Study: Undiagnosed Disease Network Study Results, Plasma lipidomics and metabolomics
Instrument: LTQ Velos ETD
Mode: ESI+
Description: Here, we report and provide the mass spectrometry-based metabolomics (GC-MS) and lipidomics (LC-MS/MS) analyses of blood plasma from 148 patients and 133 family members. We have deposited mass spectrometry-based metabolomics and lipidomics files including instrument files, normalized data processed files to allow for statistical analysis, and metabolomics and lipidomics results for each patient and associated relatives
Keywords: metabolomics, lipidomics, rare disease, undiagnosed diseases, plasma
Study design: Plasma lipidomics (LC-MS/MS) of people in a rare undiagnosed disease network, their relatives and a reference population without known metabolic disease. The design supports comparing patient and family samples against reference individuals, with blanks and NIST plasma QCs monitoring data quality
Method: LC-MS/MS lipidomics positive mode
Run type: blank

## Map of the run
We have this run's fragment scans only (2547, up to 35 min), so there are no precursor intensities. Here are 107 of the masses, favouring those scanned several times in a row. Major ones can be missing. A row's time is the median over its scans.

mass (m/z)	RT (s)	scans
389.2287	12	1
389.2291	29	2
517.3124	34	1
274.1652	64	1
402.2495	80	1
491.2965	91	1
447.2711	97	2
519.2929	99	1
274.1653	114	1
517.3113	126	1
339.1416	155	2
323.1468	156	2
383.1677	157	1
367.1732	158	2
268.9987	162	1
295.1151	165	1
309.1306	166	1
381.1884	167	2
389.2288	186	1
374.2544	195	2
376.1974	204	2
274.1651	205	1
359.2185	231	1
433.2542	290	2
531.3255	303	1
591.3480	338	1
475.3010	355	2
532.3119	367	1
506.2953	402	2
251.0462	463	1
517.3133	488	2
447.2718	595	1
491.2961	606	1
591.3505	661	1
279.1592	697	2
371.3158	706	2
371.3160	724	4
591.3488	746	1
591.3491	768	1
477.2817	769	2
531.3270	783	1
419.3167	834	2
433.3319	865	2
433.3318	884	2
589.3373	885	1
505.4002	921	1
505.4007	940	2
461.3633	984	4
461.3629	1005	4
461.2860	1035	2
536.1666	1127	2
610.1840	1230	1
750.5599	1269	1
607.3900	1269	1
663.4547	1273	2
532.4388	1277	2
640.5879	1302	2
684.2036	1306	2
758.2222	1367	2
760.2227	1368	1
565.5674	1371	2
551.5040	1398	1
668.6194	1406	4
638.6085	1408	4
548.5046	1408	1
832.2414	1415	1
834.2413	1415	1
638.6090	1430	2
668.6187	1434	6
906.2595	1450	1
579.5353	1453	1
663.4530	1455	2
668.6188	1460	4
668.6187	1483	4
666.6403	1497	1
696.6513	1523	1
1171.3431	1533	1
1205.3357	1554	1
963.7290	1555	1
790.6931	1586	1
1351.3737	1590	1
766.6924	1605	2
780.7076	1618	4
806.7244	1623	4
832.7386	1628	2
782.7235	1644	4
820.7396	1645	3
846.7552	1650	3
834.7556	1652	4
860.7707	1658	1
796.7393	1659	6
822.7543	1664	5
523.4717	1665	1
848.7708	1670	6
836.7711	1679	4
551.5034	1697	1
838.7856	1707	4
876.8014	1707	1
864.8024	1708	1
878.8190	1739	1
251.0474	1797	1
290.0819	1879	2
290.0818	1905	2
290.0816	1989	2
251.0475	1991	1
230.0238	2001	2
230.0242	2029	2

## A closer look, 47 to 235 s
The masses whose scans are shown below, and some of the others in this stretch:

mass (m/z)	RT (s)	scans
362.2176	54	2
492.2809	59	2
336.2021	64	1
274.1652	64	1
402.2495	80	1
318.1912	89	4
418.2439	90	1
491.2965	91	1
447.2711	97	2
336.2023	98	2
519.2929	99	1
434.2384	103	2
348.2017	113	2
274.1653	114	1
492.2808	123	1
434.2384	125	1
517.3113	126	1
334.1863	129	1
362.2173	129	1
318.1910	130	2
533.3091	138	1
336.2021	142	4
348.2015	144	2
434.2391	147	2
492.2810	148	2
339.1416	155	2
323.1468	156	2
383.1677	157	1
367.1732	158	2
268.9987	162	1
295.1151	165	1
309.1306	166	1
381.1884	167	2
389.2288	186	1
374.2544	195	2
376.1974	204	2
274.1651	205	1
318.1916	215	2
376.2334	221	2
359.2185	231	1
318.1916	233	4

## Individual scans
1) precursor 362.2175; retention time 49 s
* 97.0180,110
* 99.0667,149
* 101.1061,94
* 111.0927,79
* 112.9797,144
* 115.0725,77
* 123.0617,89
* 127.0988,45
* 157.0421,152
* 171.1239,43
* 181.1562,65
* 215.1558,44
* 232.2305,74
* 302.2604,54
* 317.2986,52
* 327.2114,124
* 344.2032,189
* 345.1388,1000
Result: Composition C17H32NO7+; not identified further. This scan alone may not settle the call. Some main peaks are unassigned, so the spectrum may be mixed.

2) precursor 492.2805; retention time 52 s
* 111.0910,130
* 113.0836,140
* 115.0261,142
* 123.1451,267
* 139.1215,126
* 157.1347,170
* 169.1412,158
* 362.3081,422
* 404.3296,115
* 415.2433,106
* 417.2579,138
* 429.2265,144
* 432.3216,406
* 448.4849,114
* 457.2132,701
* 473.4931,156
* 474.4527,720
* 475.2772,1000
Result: Composition C23H42NO10+; not identified further. This scan alone may not settle the call.

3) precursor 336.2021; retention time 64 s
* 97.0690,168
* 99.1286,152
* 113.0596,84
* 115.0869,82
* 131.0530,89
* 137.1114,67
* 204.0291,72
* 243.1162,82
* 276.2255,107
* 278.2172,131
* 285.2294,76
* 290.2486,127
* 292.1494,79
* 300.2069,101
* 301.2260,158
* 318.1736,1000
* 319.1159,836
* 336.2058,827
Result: By mass alone: 115.0869 C5H11N2O+, 113.0596 C6H9O2+.

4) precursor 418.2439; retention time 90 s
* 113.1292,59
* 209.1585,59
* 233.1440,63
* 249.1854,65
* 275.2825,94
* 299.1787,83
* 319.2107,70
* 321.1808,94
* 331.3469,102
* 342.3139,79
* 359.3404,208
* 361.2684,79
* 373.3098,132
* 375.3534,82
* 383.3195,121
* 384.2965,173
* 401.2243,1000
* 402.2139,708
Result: Ion formula probably C20H36NO8+. This scan alone may not settle the call. Some main peaks are unassigned, so the spectrum may be mixed.

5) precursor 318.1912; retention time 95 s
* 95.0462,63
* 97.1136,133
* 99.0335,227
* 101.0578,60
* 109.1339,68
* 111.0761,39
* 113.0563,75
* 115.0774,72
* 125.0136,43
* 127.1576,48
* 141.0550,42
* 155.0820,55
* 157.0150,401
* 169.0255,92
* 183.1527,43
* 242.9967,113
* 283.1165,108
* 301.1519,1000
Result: Composition C15H28NO6+; not identified further. This scan alone may not settle the call.

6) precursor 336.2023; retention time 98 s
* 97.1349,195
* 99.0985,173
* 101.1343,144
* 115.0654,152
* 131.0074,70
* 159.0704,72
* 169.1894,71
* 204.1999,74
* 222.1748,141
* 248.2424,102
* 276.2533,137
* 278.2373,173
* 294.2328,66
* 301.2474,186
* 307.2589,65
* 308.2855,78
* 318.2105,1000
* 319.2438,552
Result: Ion formula probably C15H30NO7+. Another ion of the same compound would help confirm this. Some main peaks are unassigned, so the spectrum may be mixed.

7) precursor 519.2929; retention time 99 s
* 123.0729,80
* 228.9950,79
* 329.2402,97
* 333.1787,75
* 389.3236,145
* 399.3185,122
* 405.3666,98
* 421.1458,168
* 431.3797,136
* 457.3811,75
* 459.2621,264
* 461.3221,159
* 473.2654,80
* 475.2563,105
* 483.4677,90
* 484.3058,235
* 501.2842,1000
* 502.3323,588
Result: Ion formula probably C27H44NaO8+.

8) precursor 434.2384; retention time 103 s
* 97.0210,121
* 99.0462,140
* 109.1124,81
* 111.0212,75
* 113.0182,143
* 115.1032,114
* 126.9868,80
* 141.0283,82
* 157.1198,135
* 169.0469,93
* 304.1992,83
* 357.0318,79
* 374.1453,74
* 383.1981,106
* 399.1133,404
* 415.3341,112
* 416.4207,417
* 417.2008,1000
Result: Ion formula probably C20H36NO9+. This scan alone may not settle the call.

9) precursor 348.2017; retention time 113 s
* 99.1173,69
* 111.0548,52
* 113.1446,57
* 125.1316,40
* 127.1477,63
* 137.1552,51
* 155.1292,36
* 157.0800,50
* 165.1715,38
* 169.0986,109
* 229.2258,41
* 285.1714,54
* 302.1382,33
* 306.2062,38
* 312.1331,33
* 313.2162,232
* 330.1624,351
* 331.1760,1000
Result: C16H30NO7+; most likely C16H26O7 as [M+NH4]+. No structure assigned. This scan alone may not settle the call.
Assigned peaks: m/z 99.1173 C7H15+ | m/z 127.1477 C9H19+ | m/z 331.1760 C16H27O7+ (NH3 lost)

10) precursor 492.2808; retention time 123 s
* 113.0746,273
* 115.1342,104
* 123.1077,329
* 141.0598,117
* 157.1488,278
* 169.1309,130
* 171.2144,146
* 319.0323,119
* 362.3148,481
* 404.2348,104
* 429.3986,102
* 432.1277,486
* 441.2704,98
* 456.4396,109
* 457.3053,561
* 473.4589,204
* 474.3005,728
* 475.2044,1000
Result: Composition C23H42NO10+; not identified further. This scan alone may not settle the call. Some main peaks are unassigned, so the spectrum may be mixed.

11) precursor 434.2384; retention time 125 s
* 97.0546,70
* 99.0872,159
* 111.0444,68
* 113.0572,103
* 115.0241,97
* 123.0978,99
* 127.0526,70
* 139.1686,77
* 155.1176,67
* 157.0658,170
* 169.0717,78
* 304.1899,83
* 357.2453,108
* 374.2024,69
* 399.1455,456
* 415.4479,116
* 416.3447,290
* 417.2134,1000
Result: Ion formula probably C20H36NO9+. This scan alone may not settle the call.

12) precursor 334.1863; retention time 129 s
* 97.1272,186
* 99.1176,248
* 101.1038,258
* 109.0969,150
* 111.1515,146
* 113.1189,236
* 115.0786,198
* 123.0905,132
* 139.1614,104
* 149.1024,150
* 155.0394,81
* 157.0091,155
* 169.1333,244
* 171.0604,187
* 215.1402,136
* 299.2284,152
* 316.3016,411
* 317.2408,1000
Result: Composition C15H28NO7+; not identified further. This scan alone may not settle the call. Some main peaks are unassigned, so the spectrum may be mixed.

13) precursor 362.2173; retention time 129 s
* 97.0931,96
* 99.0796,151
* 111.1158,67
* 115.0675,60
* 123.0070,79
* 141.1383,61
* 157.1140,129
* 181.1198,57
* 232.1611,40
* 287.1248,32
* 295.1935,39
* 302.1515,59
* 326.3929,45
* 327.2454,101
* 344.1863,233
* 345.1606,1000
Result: Composition C17H32NO7+; not identified further. This scan alone may not settle the call. Some main peaks are unassigned, so the spectrum may be mixed.

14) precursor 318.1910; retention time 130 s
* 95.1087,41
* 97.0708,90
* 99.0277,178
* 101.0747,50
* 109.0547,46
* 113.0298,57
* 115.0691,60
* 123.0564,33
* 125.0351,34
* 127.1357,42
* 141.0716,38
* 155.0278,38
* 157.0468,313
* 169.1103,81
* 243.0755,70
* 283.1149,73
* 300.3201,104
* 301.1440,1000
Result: Composition C15H28NO6+; not identified further. This scan alone may not settle the call. Some main peaks are unassigned, so the spectrum may be mixed.

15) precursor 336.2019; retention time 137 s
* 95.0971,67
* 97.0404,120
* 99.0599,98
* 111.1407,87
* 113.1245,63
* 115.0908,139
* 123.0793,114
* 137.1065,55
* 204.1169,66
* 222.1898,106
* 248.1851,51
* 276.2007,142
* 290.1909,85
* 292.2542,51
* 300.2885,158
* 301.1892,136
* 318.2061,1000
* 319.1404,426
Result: Ion formula probably C15H30NO7+. Another ion of the same compound would help confirm this.

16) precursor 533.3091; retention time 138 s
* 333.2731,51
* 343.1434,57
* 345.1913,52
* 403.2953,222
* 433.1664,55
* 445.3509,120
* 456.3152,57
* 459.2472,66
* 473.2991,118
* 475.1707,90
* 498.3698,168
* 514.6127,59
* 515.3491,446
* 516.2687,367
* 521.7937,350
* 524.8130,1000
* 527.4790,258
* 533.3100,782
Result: Ion formula probably C28H46NaO8+. This scan alone may not settle the call. Some main peaks are unassigned, so the spectrum may be mixed.

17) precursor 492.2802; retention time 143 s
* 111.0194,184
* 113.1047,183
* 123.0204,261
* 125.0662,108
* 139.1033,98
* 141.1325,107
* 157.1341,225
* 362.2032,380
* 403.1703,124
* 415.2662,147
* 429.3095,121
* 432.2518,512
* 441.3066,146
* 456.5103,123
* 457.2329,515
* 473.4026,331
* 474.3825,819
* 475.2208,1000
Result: Composition C23H42NO10+; not identified further. This scan alone may not settle the call.

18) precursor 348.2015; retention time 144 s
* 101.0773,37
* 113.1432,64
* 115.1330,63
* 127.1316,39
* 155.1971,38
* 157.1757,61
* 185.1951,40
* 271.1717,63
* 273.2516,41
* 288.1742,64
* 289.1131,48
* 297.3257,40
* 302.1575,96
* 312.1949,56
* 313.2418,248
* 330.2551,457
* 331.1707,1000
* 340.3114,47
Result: Ion formula probably C16H30NO7+. This scan alone may not settle the call.

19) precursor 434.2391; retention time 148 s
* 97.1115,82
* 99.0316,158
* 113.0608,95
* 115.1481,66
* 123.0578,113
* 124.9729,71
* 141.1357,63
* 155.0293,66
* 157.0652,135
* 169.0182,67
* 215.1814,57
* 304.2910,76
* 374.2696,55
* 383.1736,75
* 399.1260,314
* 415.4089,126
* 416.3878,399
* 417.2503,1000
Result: Ion formula probably C20H36NO9+. This scan alone may not settle the call. Some main peaks are unassigned, so the spectrum may be mixed.

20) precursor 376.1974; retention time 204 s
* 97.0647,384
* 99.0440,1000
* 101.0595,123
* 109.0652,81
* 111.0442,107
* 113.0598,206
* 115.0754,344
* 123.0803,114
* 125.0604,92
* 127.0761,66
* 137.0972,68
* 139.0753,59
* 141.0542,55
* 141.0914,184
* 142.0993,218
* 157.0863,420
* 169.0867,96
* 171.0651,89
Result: Composition C17H30NO8+; not identified further.
Assigned peaks: m/z 97.0647 C6H9O+ | m/z 99.0440 C5H7O2+ | m/z 101.0595 C5H9O2+ | m/z 109.0652 C7H9O+ | m/z 111.0442 C6H7O2+ | m/z 113.0598 C6H9O2+ | m/z 115.0754 C6H11O2+ | m/z 123.0803 C8H11O+ | m/z 125.0604 C7H9O2+ | m/z 127.0761 C7H11O2+ | m/z 139.0753 C8H11O2+ | m/z 141.0542 C7H9O3+ | m/z 141.0914 C8H13O2+ | m/z 157.0863 C8H13O3+ | m/z 169.0867 C9H13O3+ | m/z 171.0651 C8H11O4+

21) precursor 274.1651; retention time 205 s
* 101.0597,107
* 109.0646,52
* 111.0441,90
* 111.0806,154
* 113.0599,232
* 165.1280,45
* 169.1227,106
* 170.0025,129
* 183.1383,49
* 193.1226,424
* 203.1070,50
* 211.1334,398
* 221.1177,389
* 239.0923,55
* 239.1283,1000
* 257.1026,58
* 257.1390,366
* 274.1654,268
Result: Composition C13H24NO5+; not identified further.
Assigned peaks: m/z 101.0597 C5H9O2+ (C8H15NO3 lost) | m/z 109.0646 C7H9O+ (C6H15NO4 lost) | m/z 111.0441 C6H7O2+ (C7H17NO3 lost) | m/z 111.0806 C7H11O+ (C6H13NO4 lost) | m/z 113.0599 C6H9O2+ (C7H15NO3 lost) | m/z 165.1280 C11H17O+ (C2H7NO4 lost) | m/z 169.1227 C10H17O2+ (C3H7NO3 lost) | m/z 183.1383 C11H19O2+ (C2H5NO3 lost) | m/z 193.1226 C12H17O2+ | m/z 203.1070 C13H15O2+ | m/z 211.1334 C12H19O3+ (CH5NO2 lost) | m/z 221.1177 C13H17O3+ (2 H2O + NH3 lost) | m/z 239.1283 C13H19O4+ (H2O + NH3 lost) | m/z 257.1390 C13H21O5+ (NH3 lost) | m/z 274.1654 precursor

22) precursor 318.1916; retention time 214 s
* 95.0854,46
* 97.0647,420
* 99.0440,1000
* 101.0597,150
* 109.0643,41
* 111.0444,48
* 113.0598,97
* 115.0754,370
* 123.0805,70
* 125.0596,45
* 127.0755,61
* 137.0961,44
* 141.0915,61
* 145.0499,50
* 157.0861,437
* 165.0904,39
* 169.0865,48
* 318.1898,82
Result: C15H28NO6+; most likely C15H24O6 as [M+NH4]+. No structure assigned.
Assigned peaks: m/z 95.0854 C7H11+ | m/z 97.0647 C6H9O+ | m/z 99.0440 C5H7O2+ | m/z 101.0597 C5H9O2+ | m/z 109.0643 C7H9O+ | m/z 111.0444 C6H7O2+ | m/z 113.0598 C6H9O2+ | m/z 115.0754 C6H11O2+ | m/z 123.0805 C8H11O+ (C7H17NO5 lost) | m/z 125.0596 C7H9O2+ (C8H19NO4 lost) | m/z 127.0755 C7H11O2+ (C8H17NO4 lost) | m/z 137.0961 C9H13O+ (C6H15NO5 lost) | m/z 141.0915 C8H13O2+ (C7H15NO4 lost) | m/z 145.0499 C6H9O4+ (C9H19NO2 lost) | m/z 157.0861 C8H13O3+ (C7H15NO3 lost) | m/z 169.0865 C9H13O3+ (C6H15NO3 lost) | m/z 318.1898 precursor

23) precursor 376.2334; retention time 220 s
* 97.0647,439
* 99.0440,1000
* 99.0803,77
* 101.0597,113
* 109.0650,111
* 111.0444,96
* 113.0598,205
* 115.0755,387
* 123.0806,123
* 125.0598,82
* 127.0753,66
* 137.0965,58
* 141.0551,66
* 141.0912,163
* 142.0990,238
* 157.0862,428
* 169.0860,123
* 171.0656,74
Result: Level 4: C18H34NO7+.
Assigned peaks: m/z 97.0647 C6H9O+ | m/z 99.0440 C5H7O2+ | m/z 99.0803 C6H11O+ | m/z 101.0597 C5H9O2+ | m/z 109.0650 C7H9O+ | m/z 111.0444 C6H7O2+ | m/z 113.0598 C6H9O2+ | m/z 115.0755 C6H11O2+ | m/z 123.0806 C8H11O+ | m/z 125.0598 C7H9O2+ | m/z 127.0753 C7H11O2+ | m/z 137.0965 C9H13O+ | m/z 141.0551 C7H9O3+ | m/z 141.0912 C8H13O2+ | m/z 157.0862 C8H13O3+ | m/z 169.0860 C9H13O3+ | m/z 171.0656 C8H11O4+

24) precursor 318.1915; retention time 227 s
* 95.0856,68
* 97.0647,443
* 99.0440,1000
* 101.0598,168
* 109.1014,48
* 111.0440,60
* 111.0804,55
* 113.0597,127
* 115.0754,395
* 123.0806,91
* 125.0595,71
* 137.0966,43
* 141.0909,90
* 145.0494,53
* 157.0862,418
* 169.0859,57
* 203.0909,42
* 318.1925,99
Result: Composition C15H28NO6+; not identified further.
Assigned peaks: m/z 95.0856 C7H11+ | m/z 97.0647 C6H9O+ | m/z 99.0440 C5H7O2+ | m/z 101.0598 C5H9O2+ | m/z 109.1014 C8H13+ | m/z 111.0440 C6H7O2+ | m/z 111.0804 C7H11O+ | m/z 113.0597 C6H9O2+ | m/z 115.0754 C6H11O2+ | m/z 123.0806 C8H11O+ (C7H17NO5 lost) | m/z 125.0595 C7H9O2+ (C8H19NO4 lost) | m/z 137.0966 C9H13O+ (C6H15NO5 lost) | m/z 141.0909 C8H13O2+ (C7H15NO4 lost) | m/z 145.0494 C6H9O4+ (C9H19NO2 lost) | m/z 157.0862 C8H13O3+ (C7H15NO3 lost) | m/z 169.0859 C9H13O3+ (C6H15NO3 lost) | m/z 203.0909 C9H15O5+ (C6H13NO lost) | m/z 318.1925 precursor

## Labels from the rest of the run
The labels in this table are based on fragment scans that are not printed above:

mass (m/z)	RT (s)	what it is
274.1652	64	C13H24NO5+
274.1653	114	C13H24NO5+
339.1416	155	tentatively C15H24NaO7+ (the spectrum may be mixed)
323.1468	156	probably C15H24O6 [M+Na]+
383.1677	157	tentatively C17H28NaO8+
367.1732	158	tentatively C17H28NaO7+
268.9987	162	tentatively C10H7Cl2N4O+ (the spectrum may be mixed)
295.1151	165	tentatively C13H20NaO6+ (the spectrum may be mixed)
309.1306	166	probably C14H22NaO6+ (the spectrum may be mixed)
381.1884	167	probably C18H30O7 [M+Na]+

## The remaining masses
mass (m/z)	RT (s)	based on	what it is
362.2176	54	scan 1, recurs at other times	probably C17H32NO7+ (the spectrum may be mixed) (perhaps background, or a peak's tail)
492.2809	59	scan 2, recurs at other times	probably C23H42NO10+ (perhaps background, or a peak's tail)
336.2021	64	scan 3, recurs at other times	unassigned (perhaps background, or a peak's tail)
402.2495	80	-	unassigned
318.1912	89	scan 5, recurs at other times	probably C15H28NO6+ (perhaps background, or a peak's tail)
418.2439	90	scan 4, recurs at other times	tentatively C20H36NO8+ (the spectrum may be mixed) (perhaps background, or a peak's tail)
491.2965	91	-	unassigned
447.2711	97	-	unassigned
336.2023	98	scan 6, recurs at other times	tentatively C15H30NO7+ (the spectrum may be mixed) (perhaps background, or a peak's tail)
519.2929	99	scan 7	tentatively C27H44NaO8+
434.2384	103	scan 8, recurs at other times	tentatively C20H36NO9+ (perhaps background, or a peak's tail)
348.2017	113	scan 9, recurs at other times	probably C16H26O7 [M+NH4]+ (perhaps background, or a peak's tail)
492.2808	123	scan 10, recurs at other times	probably C23H42NO10+ (the spectrum may be mixed) (perhaps background, or a peak's tail)
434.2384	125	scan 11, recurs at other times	tentatively C20H36NO9+ (perhaps background, or a peak's tail)
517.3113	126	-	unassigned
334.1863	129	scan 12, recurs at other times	probably C15H28NO7+ (the spectrum may be mixed) (perhaps background, or a peak's tail)
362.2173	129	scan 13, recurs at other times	probably C17H32NO7+ (the spectrum may be mixed) (perhaps background, or a peak's tail)
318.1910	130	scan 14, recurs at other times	probably C15H28NO6+ (the spectrum may be mixed) (perhaps background, or a peak's tail)
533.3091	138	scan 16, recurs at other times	tentatively C28H46NaO8+ (the spectrum may be mixed) (perhaps background, or a peak's tail)
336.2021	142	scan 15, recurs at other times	tentatively C15H30NO7+ (perhaps background, or a peak's tail)
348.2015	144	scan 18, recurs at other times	tentatively C16H30NO7+ (perhaps background, or a peak's tail)
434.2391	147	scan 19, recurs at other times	tentatively C20H36NO9+ (the spectrum may be mixed) (perhaps background, or a peak's tail)
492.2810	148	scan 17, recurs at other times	probably C23H42NO10+ (perhaps background, or a peak's tail)
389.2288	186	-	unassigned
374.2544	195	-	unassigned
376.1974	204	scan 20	C17H30NO8+
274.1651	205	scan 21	C13H24NO5+
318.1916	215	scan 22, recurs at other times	probably C15H24O6 [M+NH4]+ (perhaps background, or a peak's tail)
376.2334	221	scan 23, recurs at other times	C18H34NO7+ (perhaps background, or a peak's tail)
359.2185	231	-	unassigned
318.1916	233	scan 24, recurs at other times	C15H28NO6+ (perhaps background, or a peak's tail)